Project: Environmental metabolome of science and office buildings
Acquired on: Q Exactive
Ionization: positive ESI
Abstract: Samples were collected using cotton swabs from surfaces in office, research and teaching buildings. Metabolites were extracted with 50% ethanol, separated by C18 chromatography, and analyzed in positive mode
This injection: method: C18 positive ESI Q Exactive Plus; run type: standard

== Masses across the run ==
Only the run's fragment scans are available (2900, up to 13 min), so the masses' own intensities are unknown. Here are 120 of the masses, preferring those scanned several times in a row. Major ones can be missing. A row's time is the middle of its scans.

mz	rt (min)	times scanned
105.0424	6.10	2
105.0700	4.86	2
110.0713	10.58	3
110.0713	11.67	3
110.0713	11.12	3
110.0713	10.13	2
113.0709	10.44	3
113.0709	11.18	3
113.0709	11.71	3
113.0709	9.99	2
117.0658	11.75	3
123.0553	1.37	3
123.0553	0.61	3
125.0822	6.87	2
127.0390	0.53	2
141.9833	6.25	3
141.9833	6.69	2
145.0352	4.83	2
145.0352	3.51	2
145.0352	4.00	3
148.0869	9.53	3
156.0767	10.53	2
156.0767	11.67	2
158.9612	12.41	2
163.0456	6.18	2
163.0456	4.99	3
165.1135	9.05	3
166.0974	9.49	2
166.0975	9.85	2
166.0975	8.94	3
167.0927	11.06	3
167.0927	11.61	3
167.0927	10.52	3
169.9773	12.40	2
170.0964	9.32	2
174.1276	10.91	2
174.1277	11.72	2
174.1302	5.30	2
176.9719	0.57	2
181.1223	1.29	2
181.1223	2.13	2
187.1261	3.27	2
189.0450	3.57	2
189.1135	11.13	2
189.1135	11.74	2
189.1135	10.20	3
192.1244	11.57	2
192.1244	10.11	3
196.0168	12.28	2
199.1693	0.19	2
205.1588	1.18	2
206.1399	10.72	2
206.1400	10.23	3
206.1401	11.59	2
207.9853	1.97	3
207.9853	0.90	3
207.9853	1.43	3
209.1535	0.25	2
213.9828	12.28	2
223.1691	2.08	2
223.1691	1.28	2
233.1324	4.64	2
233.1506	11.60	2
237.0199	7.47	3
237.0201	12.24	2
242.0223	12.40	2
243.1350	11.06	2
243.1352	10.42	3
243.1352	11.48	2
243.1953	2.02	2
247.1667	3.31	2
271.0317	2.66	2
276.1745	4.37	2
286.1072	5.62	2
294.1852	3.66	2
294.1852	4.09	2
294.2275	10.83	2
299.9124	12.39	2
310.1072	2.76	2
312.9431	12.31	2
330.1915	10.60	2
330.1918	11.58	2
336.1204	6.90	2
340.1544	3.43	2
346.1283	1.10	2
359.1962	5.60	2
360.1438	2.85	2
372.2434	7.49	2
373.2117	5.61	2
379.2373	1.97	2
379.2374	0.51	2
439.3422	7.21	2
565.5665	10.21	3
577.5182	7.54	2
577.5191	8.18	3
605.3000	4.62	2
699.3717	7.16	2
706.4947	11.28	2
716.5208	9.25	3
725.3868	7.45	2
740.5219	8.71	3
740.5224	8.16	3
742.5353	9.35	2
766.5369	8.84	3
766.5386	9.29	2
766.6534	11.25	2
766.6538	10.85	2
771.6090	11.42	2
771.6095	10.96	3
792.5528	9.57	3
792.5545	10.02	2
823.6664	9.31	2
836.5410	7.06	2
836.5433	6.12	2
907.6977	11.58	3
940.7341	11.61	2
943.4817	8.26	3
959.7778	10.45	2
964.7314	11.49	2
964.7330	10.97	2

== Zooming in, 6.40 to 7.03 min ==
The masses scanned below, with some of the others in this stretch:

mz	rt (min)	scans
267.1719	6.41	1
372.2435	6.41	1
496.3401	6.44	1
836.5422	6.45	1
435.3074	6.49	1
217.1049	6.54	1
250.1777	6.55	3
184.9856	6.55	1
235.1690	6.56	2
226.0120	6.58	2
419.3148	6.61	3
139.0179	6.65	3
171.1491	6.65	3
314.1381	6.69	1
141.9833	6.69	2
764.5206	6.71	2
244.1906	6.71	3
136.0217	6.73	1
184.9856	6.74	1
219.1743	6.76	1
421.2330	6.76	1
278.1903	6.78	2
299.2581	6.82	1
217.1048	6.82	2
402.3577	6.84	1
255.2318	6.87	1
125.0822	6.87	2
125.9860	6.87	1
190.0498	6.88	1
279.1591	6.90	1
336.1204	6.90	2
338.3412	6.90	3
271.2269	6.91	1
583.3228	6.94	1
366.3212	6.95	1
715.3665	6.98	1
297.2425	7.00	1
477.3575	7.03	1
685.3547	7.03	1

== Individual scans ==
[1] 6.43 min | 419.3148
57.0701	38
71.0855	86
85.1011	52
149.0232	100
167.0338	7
C26H43O4+; most likely C26H42O4 as [M+H]+. No structure assigned. Estimated probability 0.99.
Peak formulas, by exact mass: 57.0701 C4H9+; 71.0855 C5H11+; 85.1011 C6H13+; 149.0232 C8H5O3+; 167.0338 C8H7O4+

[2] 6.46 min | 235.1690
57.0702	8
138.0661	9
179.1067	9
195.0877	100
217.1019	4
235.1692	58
Ion formula C15H23O2+; adduct and structure open. Some main peaks are unassigned, so the spectrum may be mixed.

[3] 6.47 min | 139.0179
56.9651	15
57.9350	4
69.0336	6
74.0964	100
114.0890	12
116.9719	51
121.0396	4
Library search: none. Formula: undetermined.

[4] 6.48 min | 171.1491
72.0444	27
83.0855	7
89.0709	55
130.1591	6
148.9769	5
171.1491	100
C9H19N2O+; most likely C9H18N2O as [M+H]+. No structure assigned. Estimated probability 0.91.
Peak formulas, by exact mass: 72.0444 C3H6NO+ (C6H13N lost); 83.0855 C6H11+ (C3H8N2O lost); 89.0709 C3H9N2O+ (C6H10 lost); 171.1491 precursor
Structure candidates for C9H18N2O [M+H]+, most likely first: 3-Cyclohexyl-1,1-dimethylurea, CN(C)C(=O)NC1CCCCC1 0.49; none of these 0.51

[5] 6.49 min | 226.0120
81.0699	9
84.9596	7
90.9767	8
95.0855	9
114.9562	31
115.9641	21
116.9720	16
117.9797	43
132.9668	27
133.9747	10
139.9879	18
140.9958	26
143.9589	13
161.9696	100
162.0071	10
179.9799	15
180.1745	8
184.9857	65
Likely inorganic or metal-containing ion. Estimated probability 0.80.

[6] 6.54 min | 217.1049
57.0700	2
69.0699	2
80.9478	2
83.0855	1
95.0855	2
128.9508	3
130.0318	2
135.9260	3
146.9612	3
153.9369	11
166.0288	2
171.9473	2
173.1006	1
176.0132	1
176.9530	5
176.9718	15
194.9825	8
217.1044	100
Best ion formula, uncertain: C8H18NaO5+. The call may need more than this one scan.

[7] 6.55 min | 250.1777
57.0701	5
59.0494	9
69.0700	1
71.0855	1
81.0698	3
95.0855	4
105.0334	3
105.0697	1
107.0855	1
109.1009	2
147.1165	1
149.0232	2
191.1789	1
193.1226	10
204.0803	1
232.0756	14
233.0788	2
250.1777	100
Ion formula C13H25NNaO2+; adduct and structure open. Another ion of the same compound would help confirm this.

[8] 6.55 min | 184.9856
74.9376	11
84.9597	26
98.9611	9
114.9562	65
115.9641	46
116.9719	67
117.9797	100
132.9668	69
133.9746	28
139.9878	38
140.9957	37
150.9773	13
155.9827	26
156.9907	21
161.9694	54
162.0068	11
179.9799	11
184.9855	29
Likely inorganic or metal-containing ion. Estimated probability 0.80.

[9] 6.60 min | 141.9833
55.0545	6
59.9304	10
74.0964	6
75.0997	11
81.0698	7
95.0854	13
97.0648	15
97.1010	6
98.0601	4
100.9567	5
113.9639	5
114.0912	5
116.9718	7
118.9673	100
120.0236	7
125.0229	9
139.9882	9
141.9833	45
Likely chromium adduct ion: CrC2H6N2O2+. This scan alone may not settle the call. Estimated probability 0.80.

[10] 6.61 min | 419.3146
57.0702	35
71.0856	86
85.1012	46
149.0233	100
C26H43O4+; most likely C26H42O4 as [M+H]+. No structure assigned. Estimated probability 0.99. Likely class: Benzene and substituted derivatives.
Peak formulas, by exact mass: 57.0702 C4H9+; 71.0856 C5H11+; 85.1012 C6H13+; 149.0233 C8H5O3+

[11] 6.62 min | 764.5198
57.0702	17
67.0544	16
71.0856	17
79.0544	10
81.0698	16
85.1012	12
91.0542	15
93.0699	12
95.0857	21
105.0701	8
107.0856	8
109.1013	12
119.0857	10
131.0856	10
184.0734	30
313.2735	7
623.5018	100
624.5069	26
Best ion formula, uncertain: C41H76NNaO8P+. Estimated probability 0.58. Likely class: Glycerophospholipids.
Peak formulas, by exact mass: 57.0702 C4H9+; 67.0544 C5H7+; 71.0856 C5H11+; 79.0544 C6H7+; 81.0698 C6H9+; 85.1012 C6H13+; 91.0542 C7H7+; 93.0699 C7H9+; 95.0857 C7H11+; 105.0701 C8H9+; 107.0856 C8H11+; 109.1013 C8H13+; 119.0857 C9H11+; 131.0856 C10H11+; 313.2735 C19H37O3+

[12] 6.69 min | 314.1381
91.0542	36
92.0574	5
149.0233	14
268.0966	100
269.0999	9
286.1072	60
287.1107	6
Tentatively Coumarin 314, CCOC(=O)c1cc2cc3c4c(c2oc1=O)CCCN4CCC3 (C18H19NO4, [M+H]+). Estimated probability 0.50. Likely class: Coumarins and derivatives.
Peak formulas, by exact mass: 91.0542 C7H7+; 149.0233 C8H5O3+; 268.0966 C16H14NO3+ (C2H6O lost); 286.1072 C16H16NO4+ (C2H4 lost)
Structure candidates for C18H19NO4 [M+H]+, most likely first: Coumarin 314, CCOC(=O)c1cc2cc3c4c(c2oc1=O)CCCN4CCC3 0.50; none of these 0.50

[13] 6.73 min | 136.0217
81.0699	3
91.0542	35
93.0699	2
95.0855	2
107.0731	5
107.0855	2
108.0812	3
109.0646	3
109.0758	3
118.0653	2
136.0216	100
Best ion formula, uncertain: C7H6NS+. The call may need more than this one scan.

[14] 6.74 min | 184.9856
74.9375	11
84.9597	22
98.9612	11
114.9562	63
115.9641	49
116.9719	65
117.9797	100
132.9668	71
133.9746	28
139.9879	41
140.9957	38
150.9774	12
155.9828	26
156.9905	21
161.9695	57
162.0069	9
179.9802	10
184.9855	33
Likely inorganic or metal-containing ion. Estimated probability 0.80.

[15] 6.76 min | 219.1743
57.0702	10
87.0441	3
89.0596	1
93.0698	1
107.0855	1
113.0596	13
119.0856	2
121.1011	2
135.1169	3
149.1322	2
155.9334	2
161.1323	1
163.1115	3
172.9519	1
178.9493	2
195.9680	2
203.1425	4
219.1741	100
Ion formula C15H23O+; adduct and structure open. Estimated probability 1.00.
Peak formulas, by exact mass: 57.0702 C4H9+; 93.0698 C7H9+; 107.0855 C8H11+; 119.0856 C9H11+; 121.1011 C9H13+ (C6H10O lost); 135.1169 C10H15+ (C5H8O lost); 149.1322 C11H17+ (C4H6O lost); 161.1323 C12H17+ (C3H6O lost); 163.1115 C11H15O+ (C4H8 lost); 203.1425 C14H19O+ (CH4 lost); 219.1741 precursor

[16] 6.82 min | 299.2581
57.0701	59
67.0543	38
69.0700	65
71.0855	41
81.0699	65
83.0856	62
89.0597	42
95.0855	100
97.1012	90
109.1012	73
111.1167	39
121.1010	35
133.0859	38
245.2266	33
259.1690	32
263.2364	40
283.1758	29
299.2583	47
Ion formula C18H35O3+; adduct and structure open. Estimated probability 1.00.
Peak formulas, by exact mass: 57.0701 C4H9+; 67.0543 C5H7+; 69.0700 C5H9+; 71.0855 C5H11+; 81.0699 C6H9+; 83.0856 C6H11+; 95.0855 C7H11+; 97.1012 C7H13+; 109.1012 C8H13+; 111.1167 C8H15+; 121.1010 C9H13+; 245.2266 C18H29+ (3 H2O lost); 263.2364 C18H31O+ (2 H2O lost); 299.2583 precursor

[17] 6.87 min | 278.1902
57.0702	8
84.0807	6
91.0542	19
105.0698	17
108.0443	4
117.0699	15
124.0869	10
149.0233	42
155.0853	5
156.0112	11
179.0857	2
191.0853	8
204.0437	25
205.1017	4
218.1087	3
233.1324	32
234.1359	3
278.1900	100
Ion formula C20H24N+; adduct and structure open. Estimated probability 1.00. Likely class: Dibenzocycloheptenes.
Peak formulas, by exact mass: 57.0702 C4H9+; 84.0807 C5H10N+; 91.0542 C7H7+; 105.0698 C8H9+; 117.0699 C9H9+; 155.0853 C12H11+; 179.0857 C14H11+ (C6H13N lost); 191.0853 C15H11+ (C5H13N lost); 205.1017 C16H13+ (C4H11N lost); 233.1324 C18H17+ (C2H7N lost); 278.1900 precursor

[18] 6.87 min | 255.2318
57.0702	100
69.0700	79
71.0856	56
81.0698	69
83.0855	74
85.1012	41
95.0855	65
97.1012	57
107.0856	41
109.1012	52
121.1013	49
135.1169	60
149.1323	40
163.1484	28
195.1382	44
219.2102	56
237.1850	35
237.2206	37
Ion formula C16H31O2+; adduct and structure open. Estimated probability 1.00. Likely class: Fatty Acyls.
Peak formulas, by exact mass: 57.0702 C4H9+; 69.0700 C5H9+; 71.0856 C5H11+; 81.0698 C6H9+; 83.0855 C6H11+; 85.1012 C6H13+; 95.0855 C7H11+; 97.1012 C7H13+; 107.0856 C8H11+; 109.1012 C8H13+; 121.1013 C9H13+; 135.1169 C10H15+; 219.2102 C16H27+ (2 H2O lost); 237.2206 C16H29O+ (H2O lost)

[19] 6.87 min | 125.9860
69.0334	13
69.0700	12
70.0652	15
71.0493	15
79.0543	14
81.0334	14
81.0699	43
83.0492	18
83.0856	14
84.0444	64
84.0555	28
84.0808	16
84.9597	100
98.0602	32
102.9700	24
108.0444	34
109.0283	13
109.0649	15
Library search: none. Formula: undetermined.

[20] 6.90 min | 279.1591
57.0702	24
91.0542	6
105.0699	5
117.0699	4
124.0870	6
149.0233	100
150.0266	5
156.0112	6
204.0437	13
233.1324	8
C16H23O4+; most likely C16H22O4 as [M+H]+. No structure assigned. Estimated probability 0.96. Likely class: Benzene and substituted derivatives.
Peak formulas, by exact mass: 57.0702 C4H9+; 91.0542 C7H7+; 105.0699 C8H9+; 117.0699 C9H9+; 149.0233 C8H5O3+

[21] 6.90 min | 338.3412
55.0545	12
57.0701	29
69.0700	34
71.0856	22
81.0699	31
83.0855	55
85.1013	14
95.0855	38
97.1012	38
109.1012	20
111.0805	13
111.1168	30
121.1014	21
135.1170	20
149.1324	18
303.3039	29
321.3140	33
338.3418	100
C22H44NO+; most likely C22H43NO as [M+H]+. No structure assigned. Estimated probability 0.94. Likely class: Fatty Acyls.
Peak formulas, by exact mass: 55.0545 C4H7+; 57.0701 C4H9+; 69.0700 C5H9+; 71.0856 C5H11+; 81.0699 C6H9+; 83.0855 C6H11+; 85.1013 C6H13+; 95.0855 C7H11+; 97.1012 C7H13+; 109.1012 C8H13+; 111.0805 C7H11O+; 111.1168 C8H15+; 121.1014 C9H13+; 135.1170 C10H15+; 149.1324 C11H17+; 303.3039 C22H39+ (H2O + NH3 lost); 338.3418 precursor

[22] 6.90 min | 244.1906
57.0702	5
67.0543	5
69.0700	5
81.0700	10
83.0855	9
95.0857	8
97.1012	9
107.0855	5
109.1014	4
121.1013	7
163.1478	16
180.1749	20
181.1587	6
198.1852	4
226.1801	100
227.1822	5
C13H26NO3+; most likely C13H25NO3 as [M+H]+. No structure assigned. Estimated probability 0.97. Likely class: Fatty Acyls.
Peak formulas, by exact mass: 57.0702 C4H9+; 67.0543 C5H7+; 69.0700 C5H9+; 81.0700 C6H9+; 83.0855 C6H11+; 95.0857 C7H11+; 97.1012 C7H13+; 107.0855 C8H11+; 109.1014 C8H13+; 121.1013 C9H13+; 163.1478 C12H19+; 180.1749 C12H22N+ (CH2O2 + H2O lost); 181.1587 C12H21O+ (CH5NO2 lost); 198.1852 C12H24NO+ (CH2O2 lost); 226.1801 C13H24NO2+ (H2O lost)
Structure candidates for C13H25NO3 [M+H]+, most likely first: 13-amino-13-oxotridecanoic acid, NC(=O)CCCCCCCCCCCC(=O)O (in silico) 0.21; none of these 0.79

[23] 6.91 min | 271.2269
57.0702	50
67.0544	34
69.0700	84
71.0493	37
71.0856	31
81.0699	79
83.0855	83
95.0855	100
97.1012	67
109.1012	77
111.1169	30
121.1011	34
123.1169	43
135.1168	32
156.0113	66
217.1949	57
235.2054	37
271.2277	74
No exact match. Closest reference: 8-hydroxy-8-(3-octyloxiran-2-yl)octanoic acid, CCCCCCCCC1OC1C(O)CCCCCCC(=O)O ([M+H-H2O]+ 297.2424), shifted by -26.0157 (-C2H2). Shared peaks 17, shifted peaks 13. That gives C16H31O3+. Treat the relationship as a lead only.
Peak formulas, by exact mass: 57.0702 C4H9+; 67.0544 C5H7+; 69.0700 C5H9+; 71.0493 C4H7O+; 71.0856 C5H11+; 81.0699 C6H9+; 83.0855 C6H11+; 95.0855 C7H11+; 97.1012 C7H13+; 109.1012 C8H13+; 111.1169 C8H15+; 121.1011 C9H13+; 123.1169 C9H15+; 135.1168 C10H15+; 217.1949 C16H25+ (3 H2O lost); 235.2054 C16H27O+ (2 H2O lost); 271.2277 precursor

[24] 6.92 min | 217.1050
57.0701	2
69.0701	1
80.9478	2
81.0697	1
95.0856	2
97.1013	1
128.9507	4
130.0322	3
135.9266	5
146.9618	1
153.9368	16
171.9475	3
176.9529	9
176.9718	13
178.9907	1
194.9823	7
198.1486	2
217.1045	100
Best ion formula, uncertain: C8H18NaO5+. The call may need more than this one scan.

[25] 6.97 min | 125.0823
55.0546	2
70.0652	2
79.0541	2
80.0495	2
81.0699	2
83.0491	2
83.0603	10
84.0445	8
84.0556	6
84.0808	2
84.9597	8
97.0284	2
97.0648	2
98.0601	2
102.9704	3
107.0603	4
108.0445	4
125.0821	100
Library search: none. Formula: undetermined. Low-mass fragments fit 98.0601 C5H8NO+, 97.0648 C6H9O+, 84.0808 C5H10N+, 84.0556 C3H6N3+, 84.0445 C4H6NO+, 83.0603 C4H7N2+, 83.0491 C5H7O+, 81.0699 C6H9+, 80.0495 C5H6N+, 79.0541 C6H7+, 70.0652 C4H8N+, 55.0546 C4H7+. Commonly read as 84.0808 (lysine or pipecolate immonium), 84.0445 (glutamate or glutamine fragment), 70.0652 (proline immonium), though other structures fit.

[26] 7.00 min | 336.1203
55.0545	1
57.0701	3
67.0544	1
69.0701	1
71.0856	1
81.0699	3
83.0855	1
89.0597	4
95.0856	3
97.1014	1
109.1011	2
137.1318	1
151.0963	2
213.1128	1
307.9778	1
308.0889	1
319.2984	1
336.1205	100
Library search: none. Formula candidates: C18H19NNaO4+, score 0.28; C13H23NO7P+, score 0.18. Neutral losses: C2H4 to 308.0889. Low-mass fragments fit 151.0963 C6H15O4+, 109.1011 C8H13+, 97.1014 C7H13+, 95.0856 C7H11+, 89.0597 C4H9O2+, 83.0855 C6H11+, 81.0699 C6H9+, 71.0856 C5H11+, 69.0701 C5H9+, 67.0544 C5H7+, 57.0701 C4H9+, 55.0545 C4H7+. Commonly read as 89.0597 (polyethylene glycol unit), though other structures fit.

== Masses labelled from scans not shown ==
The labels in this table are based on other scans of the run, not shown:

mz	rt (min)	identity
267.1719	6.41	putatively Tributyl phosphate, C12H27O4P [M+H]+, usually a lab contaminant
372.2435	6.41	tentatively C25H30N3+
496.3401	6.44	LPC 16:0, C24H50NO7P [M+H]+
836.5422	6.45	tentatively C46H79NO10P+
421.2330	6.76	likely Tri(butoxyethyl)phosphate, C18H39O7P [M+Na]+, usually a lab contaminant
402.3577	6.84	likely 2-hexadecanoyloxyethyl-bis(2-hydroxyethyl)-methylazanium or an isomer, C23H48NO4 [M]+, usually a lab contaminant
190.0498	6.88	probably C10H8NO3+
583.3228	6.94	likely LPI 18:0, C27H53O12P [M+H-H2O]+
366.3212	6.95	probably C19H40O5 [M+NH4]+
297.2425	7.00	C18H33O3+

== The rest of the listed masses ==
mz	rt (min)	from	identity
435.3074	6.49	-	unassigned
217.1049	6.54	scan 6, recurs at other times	tentatively C8H18NaO5+ (perhaps background, or a peak's tail)
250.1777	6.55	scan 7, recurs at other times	probably C13H25NNaO2+ (perhaps background, or a peak's tail)
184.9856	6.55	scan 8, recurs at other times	probably an inorganic or metal-containing ion (perhaps background, or a peak's tail)
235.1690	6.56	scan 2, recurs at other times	probably C15H23O2+ (the spectrum may be mixed) (perhaps background, or a peak's tail)
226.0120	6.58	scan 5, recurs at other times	probably an inorganic or metal-containing ion (perhaps background, or a peak's tail)
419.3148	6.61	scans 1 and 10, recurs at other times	probably C26H42O4 [M+H]+ (perhaps background, or a peak's tail)
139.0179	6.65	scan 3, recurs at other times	unassigned (perhaps background, or a peak's tail)
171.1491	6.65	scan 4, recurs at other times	probably C9H18N2O [M+H]+ (perhaps background, or a peak's tail)
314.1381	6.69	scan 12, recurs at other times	tentatively Coumarin 314, C18H19NO4 [M+H]+, usually a lab contaminant (perhaps background, or a peak's tail)
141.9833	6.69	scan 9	probably a chromium adduct ion
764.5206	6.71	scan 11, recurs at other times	tentatively C41H76NNaO8P+ (perhaps background, or a peak's tail)
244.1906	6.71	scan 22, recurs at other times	probably C13H25NO3 [M+H]+ (perhaps background, or a peak's tail)
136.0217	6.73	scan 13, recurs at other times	tentatively C7H6NS+ (perhaps background, or a peak's tail)
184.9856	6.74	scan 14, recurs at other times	probably an inorganic or metal-containing ion (perhaps background, or a peak's tail)
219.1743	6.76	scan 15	C15H23O+
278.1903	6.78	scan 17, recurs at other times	C20H24N+ (perhaps background, or a peak's tail)
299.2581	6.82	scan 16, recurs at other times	C18H35O3+ (perhaps background, or a peak's tail)
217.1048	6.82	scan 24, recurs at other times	tentatively C8H18NaO5+ (perhaps background, or a peak's tail)
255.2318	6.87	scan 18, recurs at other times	C16H31O2+ (perhaps background, or a peak's tail)
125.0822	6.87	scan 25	unassigned
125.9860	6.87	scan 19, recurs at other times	unassigned (perhaps background, or a peak's tail)
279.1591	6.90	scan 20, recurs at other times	probably C16H22O4 [M+H]+ (perhaps background, or a peak's tail)
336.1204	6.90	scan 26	unassigned
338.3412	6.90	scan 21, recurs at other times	probably C22H43NO [M+H]+ (perhaps background, or a peak's tail)
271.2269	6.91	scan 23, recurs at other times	C16H31O3+ (perhaps background, or a peak's tail)
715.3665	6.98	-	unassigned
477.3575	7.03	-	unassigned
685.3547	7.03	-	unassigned